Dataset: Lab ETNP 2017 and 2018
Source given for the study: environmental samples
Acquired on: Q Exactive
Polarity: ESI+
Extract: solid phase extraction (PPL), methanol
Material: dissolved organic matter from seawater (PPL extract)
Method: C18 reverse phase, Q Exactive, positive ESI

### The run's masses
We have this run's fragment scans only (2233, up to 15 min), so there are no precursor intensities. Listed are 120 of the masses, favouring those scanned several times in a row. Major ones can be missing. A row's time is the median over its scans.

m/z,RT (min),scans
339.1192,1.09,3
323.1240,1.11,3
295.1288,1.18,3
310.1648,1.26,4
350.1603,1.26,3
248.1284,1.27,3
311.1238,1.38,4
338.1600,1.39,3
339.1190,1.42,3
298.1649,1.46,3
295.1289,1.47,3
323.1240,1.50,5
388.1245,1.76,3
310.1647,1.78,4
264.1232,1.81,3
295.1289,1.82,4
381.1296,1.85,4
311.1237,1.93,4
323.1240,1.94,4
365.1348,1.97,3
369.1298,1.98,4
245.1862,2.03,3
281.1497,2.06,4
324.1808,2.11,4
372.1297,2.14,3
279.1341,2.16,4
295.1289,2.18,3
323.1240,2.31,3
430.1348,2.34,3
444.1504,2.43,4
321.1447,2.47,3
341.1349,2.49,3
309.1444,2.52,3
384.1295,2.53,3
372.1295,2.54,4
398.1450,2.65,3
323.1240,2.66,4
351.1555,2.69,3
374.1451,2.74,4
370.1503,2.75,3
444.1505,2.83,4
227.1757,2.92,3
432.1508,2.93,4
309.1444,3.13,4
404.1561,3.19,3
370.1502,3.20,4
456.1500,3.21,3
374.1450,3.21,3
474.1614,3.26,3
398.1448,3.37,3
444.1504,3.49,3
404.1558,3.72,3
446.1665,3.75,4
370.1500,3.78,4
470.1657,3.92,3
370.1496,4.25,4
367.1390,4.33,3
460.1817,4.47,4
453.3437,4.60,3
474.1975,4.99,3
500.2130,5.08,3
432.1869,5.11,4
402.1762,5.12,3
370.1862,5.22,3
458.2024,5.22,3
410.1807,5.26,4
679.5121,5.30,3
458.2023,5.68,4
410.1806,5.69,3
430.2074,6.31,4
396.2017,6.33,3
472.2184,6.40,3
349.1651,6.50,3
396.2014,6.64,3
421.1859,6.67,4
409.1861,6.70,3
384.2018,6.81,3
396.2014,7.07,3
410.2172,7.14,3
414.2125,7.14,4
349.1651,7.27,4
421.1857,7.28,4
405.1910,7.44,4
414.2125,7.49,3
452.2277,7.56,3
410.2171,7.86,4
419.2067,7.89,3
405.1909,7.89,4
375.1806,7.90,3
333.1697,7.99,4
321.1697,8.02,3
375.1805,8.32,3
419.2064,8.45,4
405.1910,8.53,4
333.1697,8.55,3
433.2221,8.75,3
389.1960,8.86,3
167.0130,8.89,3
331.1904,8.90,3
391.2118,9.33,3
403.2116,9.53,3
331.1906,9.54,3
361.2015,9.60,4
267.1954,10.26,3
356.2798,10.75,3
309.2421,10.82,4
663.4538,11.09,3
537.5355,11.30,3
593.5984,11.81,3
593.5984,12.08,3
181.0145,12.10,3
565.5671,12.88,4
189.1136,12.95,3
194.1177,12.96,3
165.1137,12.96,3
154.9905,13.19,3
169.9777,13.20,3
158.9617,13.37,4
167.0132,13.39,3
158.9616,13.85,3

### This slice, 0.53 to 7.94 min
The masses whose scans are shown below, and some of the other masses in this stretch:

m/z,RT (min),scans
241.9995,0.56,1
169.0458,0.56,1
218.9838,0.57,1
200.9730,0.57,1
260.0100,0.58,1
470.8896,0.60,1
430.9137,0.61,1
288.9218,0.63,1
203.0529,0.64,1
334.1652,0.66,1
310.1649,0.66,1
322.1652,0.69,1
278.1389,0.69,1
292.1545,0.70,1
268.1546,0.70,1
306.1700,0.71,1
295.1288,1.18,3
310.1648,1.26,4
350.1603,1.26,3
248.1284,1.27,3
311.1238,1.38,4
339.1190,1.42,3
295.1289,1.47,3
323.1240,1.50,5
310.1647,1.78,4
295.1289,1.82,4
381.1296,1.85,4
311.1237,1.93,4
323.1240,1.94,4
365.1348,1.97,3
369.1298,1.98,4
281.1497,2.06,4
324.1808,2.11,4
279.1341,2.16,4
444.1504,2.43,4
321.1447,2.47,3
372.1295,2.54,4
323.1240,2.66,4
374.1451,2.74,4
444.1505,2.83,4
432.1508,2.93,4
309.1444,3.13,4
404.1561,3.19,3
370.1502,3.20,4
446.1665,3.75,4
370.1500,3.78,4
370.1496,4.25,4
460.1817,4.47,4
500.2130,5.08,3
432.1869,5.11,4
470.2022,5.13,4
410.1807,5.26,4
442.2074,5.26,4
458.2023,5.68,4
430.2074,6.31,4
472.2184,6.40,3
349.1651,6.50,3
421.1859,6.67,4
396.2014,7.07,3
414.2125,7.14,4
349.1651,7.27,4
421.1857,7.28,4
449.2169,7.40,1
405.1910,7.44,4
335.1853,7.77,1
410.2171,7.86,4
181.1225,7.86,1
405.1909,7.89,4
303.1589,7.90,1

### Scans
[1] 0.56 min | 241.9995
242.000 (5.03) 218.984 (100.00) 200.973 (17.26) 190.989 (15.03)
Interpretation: Likely inorganic or metal-containing ion. Confidence 0.80.

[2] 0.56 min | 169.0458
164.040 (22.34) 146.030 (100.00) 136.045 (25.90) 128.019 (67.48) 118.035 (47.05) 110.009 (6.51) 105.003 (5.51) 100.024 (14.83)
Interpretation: Likely magnesium adduct ion: MgC5H9N2O3+. Confidence 0.93.

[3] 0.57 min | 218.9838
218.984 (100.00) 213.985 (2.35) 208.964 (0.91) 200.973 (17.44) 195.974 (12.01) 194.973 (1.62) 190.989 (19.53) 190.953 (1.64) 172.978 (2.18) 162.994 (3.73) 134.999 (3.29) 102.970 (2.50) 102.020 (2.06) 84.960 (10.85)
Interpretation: Likely inorganic or metal-containing ion. Confidence 0.80.

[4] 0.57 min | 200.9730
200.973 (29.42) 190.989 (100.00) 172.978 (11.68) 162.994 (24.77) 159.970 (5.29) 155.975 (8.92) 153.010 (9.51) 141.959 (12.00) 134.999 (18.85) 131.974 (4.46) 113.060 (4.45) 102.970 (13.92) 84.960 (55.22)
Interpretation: Likely calcium adduct ion: CaC8H3NO3+. Confidence 0.93.

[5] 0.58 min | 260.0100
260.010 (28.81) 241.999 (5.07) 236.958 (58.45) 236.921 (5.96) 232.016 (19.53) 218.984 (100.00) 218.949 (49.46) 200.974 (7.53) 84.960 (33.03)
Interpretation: Likely inorganic or metal-containing ion. Confidence 0.80.

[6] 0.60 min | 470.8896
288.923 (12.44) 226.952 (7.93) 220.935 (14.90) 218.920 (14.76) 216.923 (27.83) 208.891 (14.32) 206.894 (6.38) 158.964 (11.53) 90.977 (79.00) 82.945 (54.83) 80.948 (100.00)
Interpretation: Likely inorganic or metal-containing ion. Confidence 0.80.

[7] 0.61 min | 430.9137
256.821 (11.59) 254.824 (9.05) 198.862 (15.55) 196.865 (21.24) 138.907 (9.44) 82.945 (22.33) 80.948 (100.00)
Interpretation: Likely salt cluster ion. Confidence 0.80.

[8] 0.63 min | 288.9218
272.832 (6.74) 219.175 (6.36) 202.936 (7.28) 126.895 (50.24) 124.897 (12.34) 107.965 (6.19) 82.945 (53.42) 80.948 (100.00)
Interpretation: Likely inorganic or metal-containing ion. Confidence 0.80.

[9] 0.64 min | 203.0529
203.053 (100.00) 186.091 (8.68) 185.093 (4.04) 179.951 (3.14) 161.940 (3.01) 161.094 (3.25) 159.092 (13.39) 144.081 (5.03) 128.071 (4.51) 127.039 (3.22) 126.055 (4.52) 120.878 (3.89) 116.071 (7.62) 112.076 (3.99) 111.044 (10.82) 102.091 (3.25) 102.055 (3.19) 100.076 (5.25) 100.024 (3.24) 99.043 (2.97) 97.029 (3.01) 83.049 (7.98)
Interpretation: Low-mass fragments fit 127.039 C6H7O3+, 126.055 C6H8NO2+. Formula: undetermined. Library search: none.

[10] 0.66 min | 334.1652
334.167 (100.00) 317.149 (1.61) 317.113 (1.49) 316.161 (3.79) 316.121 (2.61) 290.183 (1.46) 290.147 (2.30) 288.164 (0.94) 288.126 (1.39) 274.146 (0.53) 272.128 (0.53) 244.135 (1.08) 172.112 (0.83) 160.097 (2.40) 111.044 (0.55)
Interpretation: Losses from the precursor: C6H10O5 to 172.112. Low-mass fragments fit 172.112 C12H14N+, 160.097 C7H14NO3+, 111.044 C6H7O2+. Formula: undetermined. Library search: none.

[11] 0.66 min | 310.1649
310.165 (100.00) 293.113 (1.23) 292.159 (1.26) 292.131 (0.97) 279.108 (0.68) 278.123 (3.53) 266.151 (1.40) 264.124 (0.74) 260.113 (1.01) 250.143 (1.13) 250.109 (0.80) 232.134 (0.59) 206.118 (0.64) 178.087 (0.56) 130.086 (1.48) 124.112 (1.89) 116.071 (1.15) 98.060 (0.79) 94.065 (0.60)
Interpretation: Ion formula C16H24NO5+; adduct and structure open. This ion alone may not settle the call. Confidence 0.91.
Peaks:
  310.165 C16H24NO5+ (precursor)
  292.131 C16H20O5+•
  266.151 C15H22O4+•
  264.124 C14H18NO4+
  250.143 C14H20NO3+
  232.134 C14H18NO2+
  206.118 C12H16NO2+
  178.087 C10H12NO2+
  130.086 C6H12NO2+
  124.112 C8H14N+
  116.071 C5H10NO2+
  98.060 C5H8NO+
  94.065 C6H8N+

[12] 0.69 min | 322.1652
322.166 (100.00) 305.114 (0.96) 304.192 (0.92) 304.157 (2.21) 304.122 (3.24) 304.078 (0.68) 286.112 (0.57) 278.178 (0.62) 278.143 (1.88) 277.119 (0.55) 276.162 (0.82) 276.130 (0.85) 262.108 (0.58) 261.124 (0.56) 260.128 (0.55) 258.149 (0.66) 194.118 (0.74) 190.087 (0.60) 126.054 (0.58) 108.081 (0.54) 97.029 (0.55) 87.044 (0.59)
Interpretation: Ion formula probably C17H24NO5+.

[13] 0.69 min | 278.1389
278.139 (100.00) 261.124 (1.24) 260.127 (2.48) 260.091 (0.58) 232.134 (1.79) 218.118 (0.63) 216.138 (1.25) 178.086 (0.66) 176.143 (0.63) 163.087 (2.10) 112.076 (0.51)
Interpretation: Ion formula probably C15H20NO4+. Confidence 0.80.
Peaks:
  278.139 C15H20NO4+ (precursor)
  260.127 C15H18NO3+
  232.134 C14H18NO2+
  218.118 C13H16NO2+
  216.138 C14H18NO+
  178.086 C10H12NO2+
  176.143 C12H18N+
  112.076 C6H10NO+

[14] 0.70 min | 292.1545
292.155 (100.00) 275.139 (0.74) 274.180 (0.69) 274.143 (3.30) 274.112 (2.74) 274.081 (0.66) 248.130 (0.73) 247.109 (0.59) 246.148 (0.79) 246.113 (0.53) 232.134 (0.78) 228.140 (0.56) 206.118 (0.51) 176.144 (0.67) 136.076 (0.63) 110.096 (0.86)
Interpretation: C16H22NO4+; most likely C16H21NO4 as [M+H]+. No structure assigned.

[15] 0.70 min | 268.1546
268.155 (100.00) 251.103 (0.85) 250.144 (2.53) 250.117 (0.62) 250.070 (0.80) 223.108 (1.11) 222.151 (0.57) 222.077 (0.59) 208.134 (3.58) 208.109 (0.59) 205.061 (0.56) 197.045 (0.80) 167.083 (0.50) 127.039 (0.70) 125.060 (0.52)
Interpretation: Ion formula probably C14H22NO4+. Confidence 0.78.
Peaks:
  268.155 C14H22NO4+ (precursor)
  250.144 C14H20NO3+
  208.134 C12H18NO2+
  208.109 C12H16O3+•
  127.039 C6H7O3+
  125.060 C7H9O2+

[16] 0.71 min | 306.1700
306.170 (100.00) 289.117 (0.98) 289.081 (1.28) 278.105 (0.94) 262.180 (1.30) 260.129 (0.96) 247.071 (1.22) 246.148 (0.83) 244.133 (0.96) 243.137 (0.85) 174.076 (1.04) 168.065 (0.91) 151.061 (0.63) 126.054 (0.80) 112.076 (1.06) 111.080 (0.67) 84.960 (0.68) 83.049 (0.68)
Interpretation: Ion formula probably C17H24NO4+. Confidence 0.68.
Peaks:
  306.170 C17H24NO4+ (precursor)
  262.180 C16H24NO2+
  260.129 C15H18NO3+
  246.148 C15H20NO2+
  244.133 C15H18NO2+
  174.076 C7H12NO4+
  126.054 C6H8NO2+
  112.076 C6H10NO+
  111.080 C7H11O+
  83.049 C5H7O+

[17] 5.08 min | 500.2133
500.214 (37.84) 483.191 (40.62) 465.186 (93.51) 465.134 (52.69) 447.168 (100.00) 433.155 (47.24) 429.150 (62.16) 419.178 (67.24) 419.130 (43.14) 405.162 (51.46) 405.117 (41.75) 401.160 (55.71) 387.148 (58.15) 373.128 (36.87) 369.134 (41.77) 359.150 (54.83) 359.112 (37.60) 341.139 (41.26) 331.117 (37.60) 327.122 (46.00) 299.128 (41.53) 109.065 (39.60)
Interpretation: Ion formula C23H34NO11+; adduct and structure open.

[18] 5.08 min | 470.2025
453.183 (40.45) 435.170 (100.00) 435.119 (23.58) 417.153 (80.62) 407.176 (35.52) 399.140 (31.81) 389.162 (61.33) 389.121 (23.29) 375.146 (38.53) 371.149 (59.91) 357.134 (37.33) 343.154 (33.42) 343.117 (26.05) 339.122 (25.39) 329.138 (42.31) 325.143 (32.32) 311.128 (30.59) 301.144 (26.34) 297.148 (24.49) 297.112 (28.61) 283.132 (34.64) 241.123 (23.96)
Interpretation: C22H32NO10+; most likely C22H28O10 as [M+NH4]+. No structure assigned.

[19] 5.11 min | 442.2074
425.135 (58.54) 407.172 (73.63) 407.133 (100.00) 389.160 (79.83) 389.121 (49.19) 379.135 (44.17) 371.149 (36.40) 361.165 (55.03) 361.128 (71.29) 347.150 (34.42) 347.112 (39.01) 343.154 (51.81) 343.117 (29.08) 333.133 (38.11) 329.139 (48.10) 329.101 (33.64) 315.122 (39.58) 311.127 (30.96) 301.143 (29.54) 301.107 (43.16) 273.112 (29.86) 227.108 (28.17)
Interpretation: C21H32NO9+; most likely C21H28O9 as [M+NH4]+. No structure assigned. Confidence 0.91.
Peaks:
  389.160 C21H25O7+
  371.149 C21H23O6+
  361.165 C20H25O6+
  361.128 C19H21O7+
  347.150 C19H23O6+
  347.112 C18H19O7+
  343.154 C20H23O5+
  343.117 C19H19O6+
  333.133 C18H21O6+
  329.139 C19H21O5+
  329.101 C18H17O6+
  315.122 C18H19O5+
  311.127 C19H19O4+
  301.143 C18H21O4+
  227.108 C15H15O2+

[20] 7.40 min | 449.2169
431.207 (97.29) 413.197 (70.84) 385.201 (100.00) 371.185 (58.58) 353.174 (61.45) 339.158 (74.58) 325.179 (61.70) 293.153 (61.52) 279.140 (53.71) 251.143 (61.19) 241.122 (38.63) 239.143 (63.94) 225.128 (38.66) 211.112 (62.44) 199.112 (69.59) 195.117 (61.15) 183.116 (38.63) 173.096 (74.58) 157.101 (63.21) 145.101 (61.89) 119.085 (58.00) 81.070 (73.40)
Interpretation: C24H33O8+; most likely C24H32O8 as [M+H]+. No structure assigned. Confidence 0.85.
Peaks:
  431.207 C24H31O7+
  413.197 C24H29O6+
  385.201 C23H29O5+
  371.185 C22H27O5+
  353.174 C22H25O4+
  339.158 C21H23O4+
  325.179 C21H25O3+
  251.143 C18H19O+
  241.122 C16H17O2+
  239.143 C17H19O+
  225.128 C16H17O+
  211.112 C15H15O+
  199.112 C14H15O+
  195.117 C15H15+
  183.116 C14H15+
  173.096 C12H13O+
  157.101 C12H13+
  145.101 C11H13+
  119.085 C9H11+
  81.070 C6H9+

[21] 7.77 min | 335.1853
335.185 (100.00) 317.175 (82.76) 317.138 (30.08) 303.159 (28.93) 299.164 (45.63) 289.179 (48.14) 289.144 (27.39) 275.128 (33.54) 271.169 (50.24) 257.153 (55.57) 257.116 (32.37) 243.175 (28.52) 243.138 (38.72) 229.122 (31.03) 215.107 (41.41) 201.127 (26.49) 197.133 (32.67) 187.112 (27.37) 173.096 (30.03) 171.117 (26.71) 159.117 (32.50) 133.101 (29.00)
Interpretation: Ion formula C19H27O5+; adduct and structure open. Confidence 1.00.
Peaks:
  335.185 C19H27O5+ (precursor)
  317.175 C19H25O4+
  303.159 C18H23O4+
  299.164 C19H23O3+
  289.179 C18H25O3+
  289.144 C17H21O4+
  275.128 C16H19O4+
  271.169 C18H23O2+
  257.153 C17H21O2+
  243.175 C17H23O+
  243.138 C16H19O2+
  229.122 C15H17O2+
  215.107 C14H15O2+
  201.127 C14H17O+
  197.133 C15H17+
  187.112 C13H15O+
  173.096 C12H13O+
  171.117 C13H15+
  159.117 C12H15+
  133.101 C10H13+

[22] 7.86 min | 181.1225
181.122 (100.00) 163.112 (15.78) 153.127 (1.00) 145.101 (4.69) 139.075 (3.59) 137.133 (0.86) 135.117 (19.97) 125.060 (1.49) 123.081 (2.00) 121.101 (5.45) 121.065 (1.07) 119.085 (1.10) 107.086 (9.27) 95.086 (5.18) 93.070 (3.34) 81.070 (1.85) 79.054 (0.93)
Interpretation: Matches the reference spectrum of Dihydroactinidiolide. Formula C11H16O2, ion [M+H]+, structure CC1(C)CCCC2(C)OC(=O)C=C12. Class: Organoheterocyclic compounds / Benzofurans.
Peaks:
  181.122 C11H17O2+ (precursor)
  163.112 C11H15O+
  153.127 C10H17O+
  145.101 C11H13+
  139.075 C8H11O2+
  137.133 C10H17+
  135.117 C10H15+
  125.060 C7H9O2+
  123.081 C8H11O+
  121.101 C9H13+
  119.085 C9H11+
  107.086 C8H11+
  95.086 C7H11+
  93.070 C7H9+
  81.070 C6H9+

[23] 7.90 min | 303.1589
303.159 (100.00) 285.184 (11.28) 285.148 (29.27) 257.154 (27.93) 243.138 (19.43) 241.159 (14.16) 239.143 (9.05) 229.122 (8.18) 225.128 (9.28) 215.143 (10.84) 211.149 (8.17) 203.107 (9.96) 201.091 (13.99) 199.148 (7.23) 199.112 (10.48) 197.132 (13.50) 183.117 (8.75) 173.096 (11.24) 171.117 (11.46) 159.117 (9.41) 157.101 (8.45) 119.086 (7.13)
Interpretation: Ion formula C18H23O4+; adduct and structure open. Confidence 1.00.
Peaks:
  303.159 C18H23O4+ (precursor)
  285.148 C18H21O3+
  257.154 C17H21O2+
  243.138 C16H19O2+
  241.159 C17H21O+
  239.143 C17H19O+
  229.122 C15H17O2+
  225.128 C16H17O+
  215.143 C15H19O+
  211.149 C16H19+
  203.107 C13H15O2+
  201.091 C13H13O2+
  199.148 C15H19+
  199.112 C14H15O+
  197.132 C15H17+
  183.117 C14H15+
  173.096 C12H13O+
  171.117 C13H15+
  159.117 C12H15+
  157.101 C12H13+
  119.086 C9H11+

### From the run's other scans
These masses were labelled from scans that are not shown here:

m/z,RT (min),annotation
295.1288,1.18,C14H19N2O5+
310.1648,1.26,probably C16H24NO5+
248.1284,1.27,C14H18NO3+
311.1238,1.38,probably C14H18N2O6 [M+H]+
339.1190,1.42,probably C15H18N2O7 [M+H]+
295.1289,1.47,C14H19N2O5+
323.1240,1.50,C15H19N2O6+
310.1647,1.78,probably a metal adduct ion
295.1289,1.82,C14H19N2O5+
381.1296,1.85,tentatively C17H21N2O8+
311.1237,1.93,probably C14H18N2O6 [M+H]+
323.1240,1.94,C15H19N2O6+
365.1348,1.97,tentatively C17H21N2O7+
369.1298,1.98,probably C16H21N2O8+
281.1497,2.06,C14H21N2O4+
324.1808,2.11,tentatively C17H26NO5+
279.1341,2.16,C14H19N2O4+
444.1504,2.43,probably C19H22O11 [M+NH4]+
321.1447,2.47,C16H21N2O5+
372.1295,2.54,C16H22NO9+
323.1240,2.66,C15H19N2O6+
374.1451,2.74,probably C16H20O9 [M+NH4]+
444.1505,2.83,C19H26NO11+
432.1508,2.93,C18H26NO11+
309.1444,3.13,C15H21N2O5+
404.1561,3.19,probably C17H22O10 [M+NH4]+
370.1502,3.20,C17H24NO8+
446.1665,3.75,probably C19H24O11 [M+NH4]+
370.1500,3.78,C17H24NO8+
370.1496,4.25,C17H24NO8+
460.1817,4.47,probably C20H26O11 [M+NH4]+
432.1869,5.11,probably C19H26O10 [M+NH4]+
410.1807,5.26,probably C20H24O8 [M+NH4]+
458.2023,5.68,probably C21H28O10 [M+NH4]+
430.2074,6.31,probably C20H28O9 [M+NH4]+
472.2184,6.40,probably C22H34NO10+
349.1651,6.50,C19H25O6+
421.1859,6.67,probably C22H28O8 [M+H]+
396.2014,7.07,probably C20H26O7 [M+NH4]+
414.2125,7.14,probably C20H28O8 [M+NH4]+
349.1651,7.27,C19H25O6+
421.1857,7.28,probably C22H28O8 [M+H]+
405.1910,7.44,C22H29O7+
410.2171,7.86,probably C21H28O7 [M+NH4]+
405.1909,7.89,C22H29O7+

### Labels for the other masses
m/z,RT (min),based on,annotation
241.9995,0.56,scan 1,probably an inorganic or metal-containing ion
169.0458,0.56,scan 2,probably a magnesium adduct ion
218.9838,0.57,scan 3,probably an inorganic or metal-containing ion
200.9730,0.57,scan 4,probably a calcium adduct ion
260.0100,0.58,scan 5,probably an inorganic or metal-containing ion
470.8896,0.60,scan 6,probably an inorganic or metal-containing ion
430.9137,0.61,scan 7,probably a salt cluster ion
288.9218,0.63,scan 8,probably an inorganic or metal-containing ion
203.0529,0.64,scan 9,unassigned
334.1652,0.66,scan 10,unassigned
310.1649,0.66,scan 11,probably C16H24NO5+
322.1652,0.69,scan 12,tentatively C17H24NO5+
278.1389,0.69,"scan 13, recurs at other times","tentatively C15H20NO4+ (perhaps background, or a peak's tail)"
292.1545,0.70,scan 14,probably C16H21NO4 [M+H]+
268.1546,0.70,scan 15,tentatively C14H22NO4+
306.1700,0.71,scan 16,tentatively C17H24NO4+
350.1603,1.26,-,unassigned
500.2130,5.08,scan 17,probably C23H34NO11+
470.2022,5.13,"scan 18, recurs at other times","probably C22H28O10 [M+NH4]+ (perhaps background, or a peak's tail)"
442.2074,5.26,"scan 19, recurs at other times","probably C21H28O9 [M+NH4]+ (perhaps background, or a peak's tail)"
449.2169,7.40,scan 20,probably C24H32O8 [M+H]+
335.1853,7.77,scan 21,C19H27O5+
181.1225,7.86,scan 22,"putatively Dihydroactinidiolide, C11H16O2 [M+H]+"
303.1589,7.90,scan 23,C18H23O4+